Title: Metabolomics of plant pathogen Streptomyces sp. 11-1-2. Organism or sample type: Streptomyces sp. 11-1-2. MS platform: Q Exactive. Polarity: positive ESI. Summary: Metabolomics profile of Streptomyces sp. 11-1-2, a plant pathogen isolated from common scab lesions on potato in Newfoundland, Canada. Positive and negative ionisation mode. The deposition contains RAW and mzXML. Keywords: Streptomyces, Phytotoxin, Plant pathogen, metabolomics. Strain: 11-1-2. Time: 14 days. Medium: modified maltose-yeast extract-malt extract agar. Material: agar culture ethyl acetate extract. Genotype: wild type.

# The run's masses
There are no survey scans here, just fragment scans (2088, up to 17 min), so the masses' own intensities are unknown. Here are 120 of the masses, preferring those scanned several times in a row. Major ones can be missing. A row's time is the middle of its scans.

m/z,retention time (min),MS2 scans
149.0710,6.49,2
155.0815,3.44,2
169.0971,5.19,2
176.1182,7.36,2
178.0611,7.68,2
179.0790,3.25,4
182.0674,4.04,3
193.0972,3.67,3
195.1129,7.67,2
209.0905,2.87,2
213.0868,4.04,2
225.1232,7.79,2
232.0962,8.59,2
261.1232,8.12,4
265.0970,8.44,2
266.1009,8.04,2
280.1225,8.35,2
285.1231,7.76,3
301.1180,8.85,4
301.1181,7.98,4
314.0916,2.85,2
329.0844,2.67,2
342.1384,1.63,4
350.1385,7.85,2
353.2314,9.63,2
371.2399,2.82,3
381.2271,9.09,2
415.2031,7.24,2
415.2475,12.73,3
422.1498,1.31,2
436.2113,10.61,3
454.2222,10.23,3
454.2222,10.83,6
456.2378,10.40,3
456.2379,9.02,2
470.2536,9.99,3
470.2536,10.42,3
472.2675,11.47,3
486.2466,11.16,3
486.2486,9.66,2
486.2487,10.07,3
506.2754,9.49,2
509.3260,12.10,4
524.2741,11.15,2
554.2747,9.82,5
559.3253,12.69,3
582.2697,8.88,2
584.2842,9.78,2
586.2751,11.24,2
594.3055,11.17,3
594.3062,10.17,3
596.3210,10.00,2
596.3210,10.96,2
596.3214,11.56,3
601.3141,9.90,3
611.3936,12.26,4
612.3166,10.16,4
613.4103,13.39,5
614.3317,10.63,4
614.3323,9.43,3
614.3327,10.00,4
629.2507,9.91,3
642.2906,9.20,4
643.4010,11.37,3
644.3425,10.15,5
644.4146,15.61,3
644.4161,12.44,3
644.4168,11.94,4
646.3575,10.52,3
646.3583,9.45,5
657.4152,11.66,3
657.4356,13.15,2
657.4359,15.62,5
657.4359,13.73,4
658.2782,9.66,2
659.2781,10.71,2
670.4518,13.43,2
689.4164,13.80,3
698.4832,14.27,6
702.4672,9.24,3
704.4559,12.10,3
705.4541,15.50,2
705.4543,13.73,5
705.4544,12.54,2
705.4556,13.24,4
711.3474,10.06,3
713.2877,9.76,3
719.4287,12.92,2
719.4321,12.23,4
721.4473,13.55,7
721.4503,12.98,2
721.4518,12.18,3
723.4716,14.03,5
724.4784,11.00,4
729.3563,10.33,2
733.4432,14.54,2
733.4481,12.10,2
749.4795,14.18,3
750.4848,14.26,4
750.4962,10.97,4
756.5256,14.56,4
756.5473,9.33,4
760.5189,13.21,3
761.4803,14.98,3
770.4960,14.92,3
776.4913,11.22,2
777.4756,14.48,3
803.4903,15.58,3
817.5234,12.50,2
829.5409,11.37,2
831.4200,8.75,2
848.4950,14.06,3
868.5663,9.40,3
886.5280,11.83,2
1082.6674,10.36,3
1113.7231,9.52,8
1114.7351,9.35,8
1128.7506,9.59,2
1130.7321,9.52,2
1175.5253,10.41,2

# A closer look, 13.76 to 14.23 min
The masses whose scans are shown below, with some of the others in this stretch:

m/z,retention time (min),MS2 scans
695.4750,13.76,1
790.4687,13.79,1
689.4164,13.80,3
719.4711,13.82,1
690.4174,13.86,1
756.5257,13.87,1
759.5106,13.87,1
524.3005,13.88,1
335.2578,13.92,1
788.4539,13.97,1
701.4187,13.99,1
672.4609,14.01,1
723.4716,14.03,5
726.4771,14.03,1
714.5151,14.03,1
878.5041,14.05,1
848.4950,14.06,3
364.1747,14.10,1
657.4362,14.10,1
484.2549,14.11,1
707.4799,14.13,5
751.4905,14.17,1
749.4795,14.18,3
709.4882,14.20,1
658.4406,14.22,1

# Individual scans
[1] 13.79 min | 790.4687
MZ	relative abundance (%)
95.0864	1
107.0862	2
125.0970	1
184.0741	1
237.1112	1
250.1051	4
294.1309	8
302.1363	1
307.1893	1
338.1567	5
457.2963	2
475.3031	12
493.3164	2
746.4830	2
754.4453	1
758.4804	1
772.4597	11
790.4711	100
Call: Losses from the precursor: H2O to 772.4597. Small ions: 107.0862 C8H11+. No confident formula. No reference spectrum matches.

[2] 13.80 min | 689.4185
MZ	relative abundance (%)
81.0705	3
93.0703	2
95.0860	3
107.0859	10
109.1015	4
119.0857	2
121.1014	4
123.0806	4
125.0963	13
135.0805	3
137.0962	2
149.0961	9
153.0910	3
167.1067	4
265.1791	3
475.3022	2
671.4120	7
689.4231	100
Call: Small ions: 149.0961 C10H13O+, 137.0962 C9H13O+, 135.0805 C9H11O+, 125.0963 C8H13O+, 123.0806 C8H11O+, 121.1014 C9H13+, 119.0857 C9H11+, 109.1015 C8H13+, 107.0859 C8H11+, 95.0860 C7H11+, 93.0703 C7H9+, 81.0705 C6H9+. No confident formula. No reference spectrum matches.

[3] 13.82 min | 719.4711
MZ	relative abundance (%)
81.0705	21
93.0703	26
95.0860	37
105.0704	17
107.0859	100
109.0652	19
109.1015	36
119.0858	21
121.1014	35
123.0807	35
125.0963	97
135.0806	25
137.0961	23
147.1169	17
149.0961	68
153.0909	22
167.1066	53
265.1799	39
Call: Best ion formula, uncertain: C41H67O10+.
Peak assignments:
  265.1799: C16H25O3+
  167.1066: C10H15O2+
  153.0909: C9H13O2+
  149.0961: C10H13O+
  147.1169: C11H15+
  137.0961: C9H13O+
  135.0806: C9H11O+
  125.0963: C8H13O+
  123.0807: C8H11O+
  121.1014: C9H13+
  119.0858: C9H11+
  109.1015: C8H13+
  109.0652: C7H9O+
  107.0859: C8H11+
  105.0704: C8H9+
  95.0860: C7H11+
  93.0703: C7H9+
  81.0705: C6H9+

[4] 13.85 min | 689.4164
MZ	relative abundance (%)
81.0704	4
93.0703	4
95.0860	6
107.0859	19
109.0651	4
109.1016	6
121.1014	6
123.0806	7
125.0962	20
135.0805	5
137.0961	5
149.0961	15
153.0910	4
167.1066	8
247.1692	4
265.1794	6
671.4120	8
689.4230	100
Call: Small ions: 149.0961 C10H13O+, 137.0961 C9H13O+, 135.0805 C9H11O+, 125.0962 C8H13O+, 123.0806 C8H11O+, 121.1014 C9H13+, 109.1016 C8H13+, 109.0651 C7H9O+, 107.0859 C8H11+, 95.0860 C7H11+, 93.0703 C7H9+, 81.0704 C6H9+. Ranked ion formulas (unconfirmed): C41H57N2O7+ 0.19. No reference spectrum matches.

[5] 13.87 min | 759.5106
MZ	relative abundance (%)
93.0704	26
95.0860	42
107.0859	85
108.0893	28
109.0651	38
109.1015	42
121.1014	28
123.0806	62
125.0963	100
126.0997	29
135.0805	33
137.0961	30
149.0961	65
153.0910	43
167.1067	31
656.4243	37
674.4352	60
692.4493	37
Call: Small ions: 149.0961 C10H13O+, 137.0961 C9H13O+, 135.0805 C9H11O+, 125.0963 C8H13O+, 123.0806 C8H11O+, 121.1014 C9H13+, 109.1015 C8H13+, 109.0651 C7H9O+, 107.0859 C8H11+, 95.0860 C7H11+, 93.0704 C7H9+. No confident formula. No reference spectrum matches.

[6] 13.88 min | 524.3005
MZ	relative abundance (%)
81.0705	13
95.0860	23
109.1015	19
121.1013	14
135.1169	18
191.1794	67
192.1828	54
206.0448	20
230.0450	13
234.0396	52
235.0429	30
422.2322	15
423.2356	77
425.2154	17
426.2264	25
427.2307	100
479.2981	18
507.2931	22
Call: Small ions: 135.1169 C10H15+, 121.1013 C9H13+, 109.1015 C8H13+, 95.0860 C7H11+, 81.0705 C6H9+. No confident formula. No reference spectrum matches.

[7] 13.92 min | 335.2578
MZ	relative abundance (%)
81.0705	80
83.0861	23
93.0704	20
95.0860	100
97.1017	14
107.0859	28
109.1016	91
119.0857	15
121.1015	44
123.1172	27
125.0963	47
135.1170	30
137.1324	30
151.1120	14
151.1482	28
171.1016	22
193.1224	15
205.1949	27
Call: Composition C21H35O3+; not identified further.
Peak assignments:
  205.1949: C15H25+ loss of C6H10O3
  193.1224: C12H17O2+ loss of C9H18O
  171.1016: C9H15O3+ loss of C12H20
  151.1482: C11H19+ loss of C10H16O3
  151.1120: C10H15O+ loss of C11H20O2
  137.1324: C10H17+ loss of C11H18O3
  135.1170: C10H15+
  125.0963: C8H13O+
  123.1172: C9H15+
  121.1015: C9H13+
  119.0857: C9H11+
  109.1016: C8H13+
  107.0859: C8H11+
  97.1017: C7H13+
  95.0860: C7H11+
  93.0704: C7H9+
  83.0861: C6H11+
  81.0705: C6H9+

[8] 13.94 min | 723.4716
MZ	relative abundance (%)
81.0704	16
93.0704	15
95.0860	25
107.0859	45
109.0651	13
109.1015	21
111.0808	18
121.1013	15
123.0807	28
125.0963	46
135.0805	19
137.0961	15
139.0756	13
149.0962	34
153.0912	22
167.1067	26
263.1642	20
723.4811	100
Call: Small ions: 149.0962 C10H13O+, 137.0961 C9H13O+, 135.0805 C9H11O+, 125.0963 C8H13O+, 123.0807 C8H11O+, 121.1013 C9H13+, 111.0808 C7H11O+, 109.1015 C8H13+, 109.0651 C7H9O+, 107.0859 C8H11+, 95.0860 C7H11+, 93.0704 C7H9+, 81.0704 C6H9+. No confident formula. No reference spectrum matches.

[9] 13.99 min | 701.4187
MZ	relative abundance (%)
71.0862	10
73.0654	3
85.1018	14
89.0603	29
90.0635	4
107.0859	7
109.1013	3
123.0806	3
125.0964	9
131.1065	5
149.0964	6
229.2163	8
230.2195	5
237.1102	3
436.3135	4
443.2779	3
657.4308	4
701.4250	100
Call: Losses from the precursor: CO2 to 657.4308. Small ions: 149.0964 C10H13O+, 131.1065 C7H15O2+, 125.0964 C8H13O+, 123.0806 C8H11O+, 109.1013 C8H13+, 107.0859 C8H11+, 89.0603 C4H9O2+, 85.1018 C6H13+, 73.0654 C4H9O+, 71.0862 C5H11+. Often a marker: 89.0603 (polyethylene glycol unit); isomers are possible. Ranked ion formulas (unconfirmed): C47H57O5+ 0.17. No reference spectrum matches.

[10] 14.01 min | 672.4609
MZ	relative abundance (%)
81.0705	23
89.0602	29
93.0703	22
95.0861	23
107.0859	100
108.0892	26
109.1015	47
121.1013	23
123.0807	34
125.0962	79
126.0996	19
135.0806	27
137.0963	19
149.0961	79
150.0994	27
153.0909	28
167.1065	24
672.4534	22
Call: Small ions: 149.0961 C10H13O+, 137.0963 C9H13O+, 135.0806 C9H11O+, 125.0962 C8H13O+, 123.0807 C8H11O+, 121.1013 C9H13+, 109.1015 C8H13+, 107.0859 C8H11+, 95.0861 C7H11+, 93.0703 C7H9+, 89.0602 C4H9O2+, 81.0705 C6H9+. Often a marker: 89.0602 (polyethylene glycol unit); isomers are possible. Ranked ion formulas (unconfirmed): C36H67NO8P+ 0.29. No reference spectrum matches.

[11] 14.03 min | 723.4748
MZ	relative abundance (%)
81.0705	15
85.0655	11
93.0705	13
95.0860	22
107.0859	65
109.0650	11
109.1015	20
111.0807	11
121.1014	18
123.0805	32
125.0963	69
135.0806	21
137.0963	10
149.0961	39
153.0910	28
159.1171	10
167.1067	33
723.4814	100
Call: Small ions: 159.1171 C12H15+, 149.0961 C10H13O+, 137.0963 C9H13O+, 135.0806 C9H11O+, 125.0963 C8H13O+, 123.0805 C8H11O+, 121.1014 C9H13+, 111.0807 C7H11O+, 109.1015 C8H13+, 109.0650 C7H9O+, 107.0859 C8H11+, 95.0860 C7H11+, 93.0705 C7H9+, 81.0705 C6H9+. Ranked ion formulas (unconfirmed): C44H68O6P+ 0.39. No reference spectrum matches.

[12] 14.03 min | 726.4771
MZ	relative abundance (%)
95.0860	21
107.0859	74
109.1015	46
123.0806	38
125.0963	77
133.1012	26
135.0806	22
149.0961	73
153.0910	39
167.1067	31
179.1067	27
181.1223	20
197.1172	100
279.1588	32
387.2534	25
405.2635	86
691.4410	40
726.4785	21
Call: Losses from the precursor: H2O + NH3 to 691.4410. Small ions: 149.0961 C10H13O+, 135.0806 C9H11O+, 133.1012 C10H13+, 125.0963 C8H13O+, 123.0806 C8H11O+, 109.1015 C8H13+, 107.0859 C8H11+, 95.0860 C7H11+. Ranked ion formulas (unconfirmed): C39H68NO11+ 0.35. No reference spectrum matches.

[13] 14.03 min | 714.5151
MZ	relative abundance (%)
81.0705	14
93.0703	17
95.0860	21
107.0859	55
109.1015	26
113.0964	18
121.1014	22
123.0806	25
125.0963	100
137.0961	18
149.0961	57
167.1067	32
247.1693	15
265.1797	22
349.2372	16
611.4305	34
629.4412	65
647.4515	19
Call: Likely formula C39H68O10 ([M+NH4]+, ion C39H72NO10+).
Peak assignments:
  647.4515: C38H63O8+
  629.4412: C38H61O7+
  611.4305: C38H59O6+
  349.2372: C21H33O4+
  265.1797: C16H25O3+
  247.1693: C16H23O2+
  167.1067: C10H15O2+
  149.0961: C10H13O+
  137.0961: C9H13O+
  125.0963: C8H13O+
  123.0806: C8H11O+
  121.1014: C9H13+
  113.0964: C7H13O+
  109.1015: C8H13+
  107.0859: C8H11+
  95.0860: C7H11+
  93.0703: C7H9+
  81.0705: C6H9+

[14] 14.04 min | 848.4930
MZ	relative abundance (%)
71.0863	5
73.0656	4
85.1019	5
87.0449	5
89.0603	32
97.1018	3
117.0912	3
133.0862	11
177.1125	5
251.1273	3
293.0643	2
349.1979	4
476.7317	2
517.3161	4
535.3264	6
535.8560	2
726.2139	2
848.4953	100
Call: Small ions: 133.0862 C6H13O3+, 117.0912 C6H13O2+, 97.1018 C7H13+, 89.0603 C4H9O2+, 85.1019 C6H13+. Often a marker: 133.0862 (polyethylene glycol unit), 89.0603 (polyethylene glycol unit); isomers are possible. No confident formula. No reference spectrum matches.

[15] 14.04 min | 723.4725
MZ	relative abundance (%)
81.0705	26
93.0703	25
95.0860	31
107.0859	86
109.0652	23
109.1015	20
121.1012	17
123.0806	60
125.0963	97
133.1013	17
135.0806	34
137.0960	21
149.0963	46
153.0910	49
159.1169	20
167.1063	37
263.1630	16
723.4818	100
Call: Small ions: 159.1169 C12H15+, 149.0963 C10H13O+, 137.0960 C9H13O+, 135.0806 C9H11O+, 133.1013 C10H13+, 125.0963 C8H13O+, 123.0806 C8H11O+, 121.1012 C9H13+, 109.1015 C8H13+, 109.0652 C7H9O+, 107.0859 C8H11+, 95.0860 C7H11+, 93.0703 C7H9+, 81.0705 C6H9+. No confident formula. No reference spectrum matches.

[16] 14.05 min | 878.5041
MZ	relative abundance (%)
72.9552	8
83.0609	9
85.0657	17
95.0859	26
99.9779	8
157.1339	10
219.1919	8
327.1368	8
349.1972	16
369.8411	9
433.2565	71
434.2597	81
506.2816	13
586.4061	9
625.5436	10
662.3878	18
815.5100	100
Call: Small ions: 157.1339 C8H17N2O+, 95.0859 C7H11+, 83.0609 C4H7N2+. No confident formula. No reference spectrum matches.

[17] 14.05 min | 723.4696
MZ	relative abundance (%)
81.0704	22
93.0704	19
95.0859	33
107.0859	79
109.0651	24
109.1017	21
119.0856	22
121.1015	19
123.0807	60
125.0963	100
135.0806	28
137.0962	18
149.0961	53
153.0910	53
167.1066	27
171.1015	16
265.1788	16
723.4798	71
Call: Best ion formula, uncertain: C40H67O11+.
Peak assignments:
  171.1015: C9H15O3+
  167.1066: C10H15O2+
  153.0910: C9H13O2+
  149.0961: C10H13O+
  137.0962: C9H13O+
  135.0806: C9H11O+
  125.0963: C8H13O+
  123.0807: C8H11O+
  121.1015: C9H13+
  119.0856: C9H11+
  109.1017: C8H13+
  109.0651: C7H9O+
  107.0859: C8H11+
  95.0859: C7H11+
  93.0704: C7H9+
  81.0704: C6H9+

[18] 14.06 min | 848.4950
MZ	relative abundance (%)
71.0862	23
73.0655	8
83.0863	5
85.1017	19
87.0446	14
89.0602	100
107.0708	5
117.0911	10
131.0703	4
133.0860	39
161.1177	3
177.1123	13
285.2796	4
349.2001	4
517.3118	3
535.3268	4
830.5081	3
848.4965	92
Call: Small ions: 133.0860 C6H13O3+, 117.0911 C6H13O2+, 89.0602 C4H9O2+, 87.0446 C4H7O2+, 85.1017 C6H13+, 73.0655 C4H9O+, 71.0862 C5H11+. Often a marker: 133.0860 (polyethylene glycol unit), 89.0602 (polyethylene glycol unit); isomers are possible. No confident formula. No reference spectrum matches.

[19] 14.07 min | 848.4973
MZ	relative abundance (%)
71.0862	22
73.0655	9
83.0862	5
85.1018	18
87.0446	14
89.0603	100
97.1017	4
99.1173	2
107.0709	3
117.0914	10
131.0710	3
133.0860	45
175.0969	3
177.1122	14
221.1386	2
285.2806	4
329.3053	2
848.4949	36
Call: Small ions: 133.0860 C6H13O3+, 117.0914 C6H13O2+, 89.0603 C4H9O2+, 87.0446 C4H7O2+, 85.1018 C6H13+. Often a marker: 133.0860 (polyethylene glycol unit), 89.0603 (polyethylene glycol unit); isomers are possible. No confident formula. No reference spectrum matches.

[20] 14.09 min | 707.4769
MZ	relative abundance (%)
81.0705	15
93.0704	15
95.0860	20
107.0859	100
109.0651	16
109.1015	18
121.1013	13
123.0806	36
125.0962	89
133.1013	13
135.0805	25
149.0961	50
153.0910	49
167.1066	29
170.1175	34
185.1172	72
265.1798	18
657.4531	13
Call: Small ions: 170.1175 C9H16NO2+, 149.0961 C10H13O+, 135.0805 C9H11O+, 133.1013 C10H13+, 125.0962 C8H13O+, 123.0806 C8H11O+, 121.1013 C9H13+, 109.1015 C8H13+, 109.0651 C7H9O+, 107.0859 C8H11+, 95.0860 C7H11+, 93.0704 C7H9+, 81.0705 C6H9+. No confident formula. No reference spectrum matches.

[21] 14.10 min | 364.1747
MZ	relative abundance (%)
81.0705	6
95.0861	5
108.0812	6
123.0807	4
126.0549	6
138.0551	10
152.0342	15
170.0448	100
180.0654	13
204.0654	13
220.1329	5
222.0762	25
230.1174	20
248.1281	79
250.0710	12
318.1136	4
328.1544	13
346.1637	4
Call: Likely formula C19H25NO6 ([M+H]+, ion C19H26NO6+).
Peak assignments:
  328.1544: C19H22NO4+ loss of 2 H2O
  250.0710: C12H12NO5+ loss of C7H14O
  248.1281: C14H18NO3+ loss of C5H8O3
  230.1174: C14H16NO2+ loss of C5H10O4
  222.0762: C11H12NO4+ loss of C8H14O2
  220.1329: C13H18NO2+ loss of C6H8O4
  204.0654: C11H10NO3+ loss of C8H16O3
  180.0654: C9H10NO3+ loss of C10H16O3
  170.0448: C7H8NO4+ loss of C12H18O2
  152.0342: C7H6NO3+
  138.0551: C7H8NO2+
  126.0549: C6H8NO2+
  123.0807: C8H11O+
  108.0812: C7H10N+
  95.0861: C7H11+
  81.0705: C6H9+

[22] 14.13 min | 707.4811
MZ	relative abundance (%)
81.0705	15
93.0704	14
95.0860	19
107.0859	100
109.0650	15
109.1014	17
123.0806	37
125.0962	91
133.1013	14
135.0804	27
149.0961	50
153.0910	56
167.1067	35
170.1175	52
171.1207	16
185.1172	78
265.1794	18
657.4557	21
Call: Small ions: 170.1175 C9H16NO2+, 149.0961 C10H13O+, 135.0804 C9H11O+, 133.1013 C10H13+, 125.0962 C8H13O+, 123.0806 C8H11O+, 109.1014 C8H13+, 109.0650 C7H9O+, 107.0859 C8H11+, 95.0860 C7H11+, 93.0704 C7H9+, 81.0705 C6H9+. No confident formula. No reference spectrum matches.

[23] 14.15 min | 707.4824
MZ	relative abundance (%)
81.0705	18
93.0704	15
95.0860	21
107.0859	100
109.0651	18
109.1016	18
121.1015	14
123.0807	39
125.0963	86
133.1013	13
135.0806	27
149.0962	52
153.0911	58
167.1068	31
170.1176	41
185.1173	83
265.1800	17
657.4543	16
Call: Small ions: 170.1176 C9H16NO2+, 149.0962 C10H13O+, 135.0806 C9H11O+, 133.1013 C10H13+, 125.0963 C8H13O+, 123.0807 C8H11O+, 121.1015 C9H13+, 109.1016 C8H13+, 109.0651 C7H9O+, 107.0859 C8H11+, 95.0860 C7H11+, 93.0704 C7H9+, 81.0705 C6H9+. Ranked ion formulas (unconfirmed): C39H67N2O9+ 0.20. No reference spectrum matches.

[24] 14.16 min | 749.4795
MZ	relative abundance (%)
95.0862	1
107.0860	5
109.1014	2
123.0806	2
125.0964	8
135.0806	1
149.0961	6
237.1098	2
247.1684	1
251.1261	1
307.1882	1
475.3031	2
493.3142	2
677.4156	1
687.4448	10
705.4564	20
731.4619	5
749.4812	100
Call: Small ions: 149.0961 C10H13O+, 135.0806 C9H11O+, 125.0964 C8H13O+, 123.0806 C8H11O+, 109.1014 C8H13+, 107.0860 C8H11+, 95.0862 C7H11+. Ranked ion formulas (unconfirmed): C40H70NaO11+ 0.09. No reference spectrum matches.

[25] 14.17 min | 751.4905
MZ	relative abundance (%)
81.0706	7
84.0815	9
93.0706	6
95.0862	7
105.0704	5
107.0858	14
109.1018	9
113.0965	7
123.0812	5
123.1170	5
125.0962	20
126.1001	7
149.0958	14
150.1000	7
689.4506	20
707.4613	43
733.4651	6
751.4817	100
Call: Small ions: 125.0962 C8H13O+, 123.1170 C9H15+, 123.0812 C8H11O+, 113.0965 C7H13O+, 109.1018 C8H13+, 107.0858 C8H11+, 105.0704 C8H9+, 95.0862 C7H11+, 81.0706 C6H9+. No confident formula. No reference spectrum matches.

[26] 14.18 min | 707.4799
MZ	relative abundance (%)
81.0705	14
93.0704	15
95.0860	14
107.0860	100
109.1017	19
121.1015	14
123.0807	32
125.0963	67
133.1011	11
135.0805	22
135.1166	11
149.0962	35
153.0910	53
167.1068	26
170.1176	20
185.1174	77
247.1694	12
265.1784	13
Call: Small ions: 170.1176 C9H16NO2+, 149.0962 C10H13O+, 135.1166 C10H15+, 135.0805 C9H11O+, 133.1011 C10H13+, 125.0963 C8H13O+, 123.0807 C8H11O+, 121.1015 C9H13+, 109.1017 C8H13+, 107.0860 C8H11+, 95.0860 C7H11+, 93.0704 C7H9+, 81.0705 C6H9+. No confident formula. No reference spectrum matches.

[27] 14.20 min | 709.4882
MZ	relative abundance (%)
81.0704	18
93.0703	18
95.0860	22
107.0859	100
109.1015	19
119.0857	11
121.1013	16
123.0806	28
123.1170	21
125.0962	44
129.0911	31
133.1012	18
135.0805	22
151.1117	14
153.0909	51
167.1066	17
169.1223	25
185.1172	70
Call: Likely formula C40H68O10 ([M+H]+, ion C40H69O10+).
Peak assignments:
  185.1172: C10H17O3+
  169.1223: C10H17O2+
  167.1066: C10H15O2+
  153.0909: C9H13O2+
  151.1117: C10H15O+
  135.0805: C9H11O+
  133.1012: C10H13+
  129.0911: C7H13O2+
  125.0962: C8H13O+
  123.1170: C9H15+
  123.0806: C8H11O+
  121.1013: C9H13+
  119.0857: C9H11+
  109.1015: C8H13+
  107.0859: C8H11+
  95.0860: C7H11+
  93.0703: C7H9+
  81.0704: C6H9+

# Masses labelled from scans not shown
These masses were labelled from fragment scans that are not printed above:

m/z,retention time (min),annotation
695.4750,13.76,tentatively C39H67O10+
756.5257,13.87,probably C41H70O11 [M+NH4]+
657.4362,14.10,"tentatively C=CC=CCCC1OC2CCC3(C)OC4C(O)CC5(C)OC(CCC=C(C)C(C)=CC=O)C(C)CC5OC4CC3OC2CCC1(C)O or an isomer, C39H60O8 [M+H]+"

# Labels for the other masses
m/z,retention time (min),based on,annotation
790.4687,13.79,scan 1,unassigned
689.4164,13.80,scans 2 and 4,unassigned
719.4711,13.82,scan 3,tentatively C41H67O10+
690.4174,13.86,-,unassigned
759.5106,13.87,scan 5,unassigned
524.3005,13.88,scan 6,unassigned
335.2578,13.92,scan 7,C21H35O3+
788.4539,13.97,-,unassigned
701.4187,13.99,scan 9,unassigned
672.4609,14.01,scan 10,unassigned
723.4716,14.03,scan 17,tentatively C40H67O11+
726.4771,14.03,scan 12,unassigned
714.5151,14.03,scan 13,probably C39H68O10 [M+NH4]+
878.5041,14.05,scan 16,unassigned
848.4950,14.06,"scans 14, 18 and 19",unassigned
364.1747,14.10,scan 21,probably C19H25NO6 [M+H]+
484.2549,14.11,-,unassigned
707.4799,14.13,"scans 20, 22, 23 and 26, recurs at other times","unassigned (perhaps background, or a peak's tail)"
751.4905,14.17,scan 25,unassigned
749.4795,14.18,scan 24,unassigned
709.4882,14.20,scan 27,probably C40H68O10 [M+H]+
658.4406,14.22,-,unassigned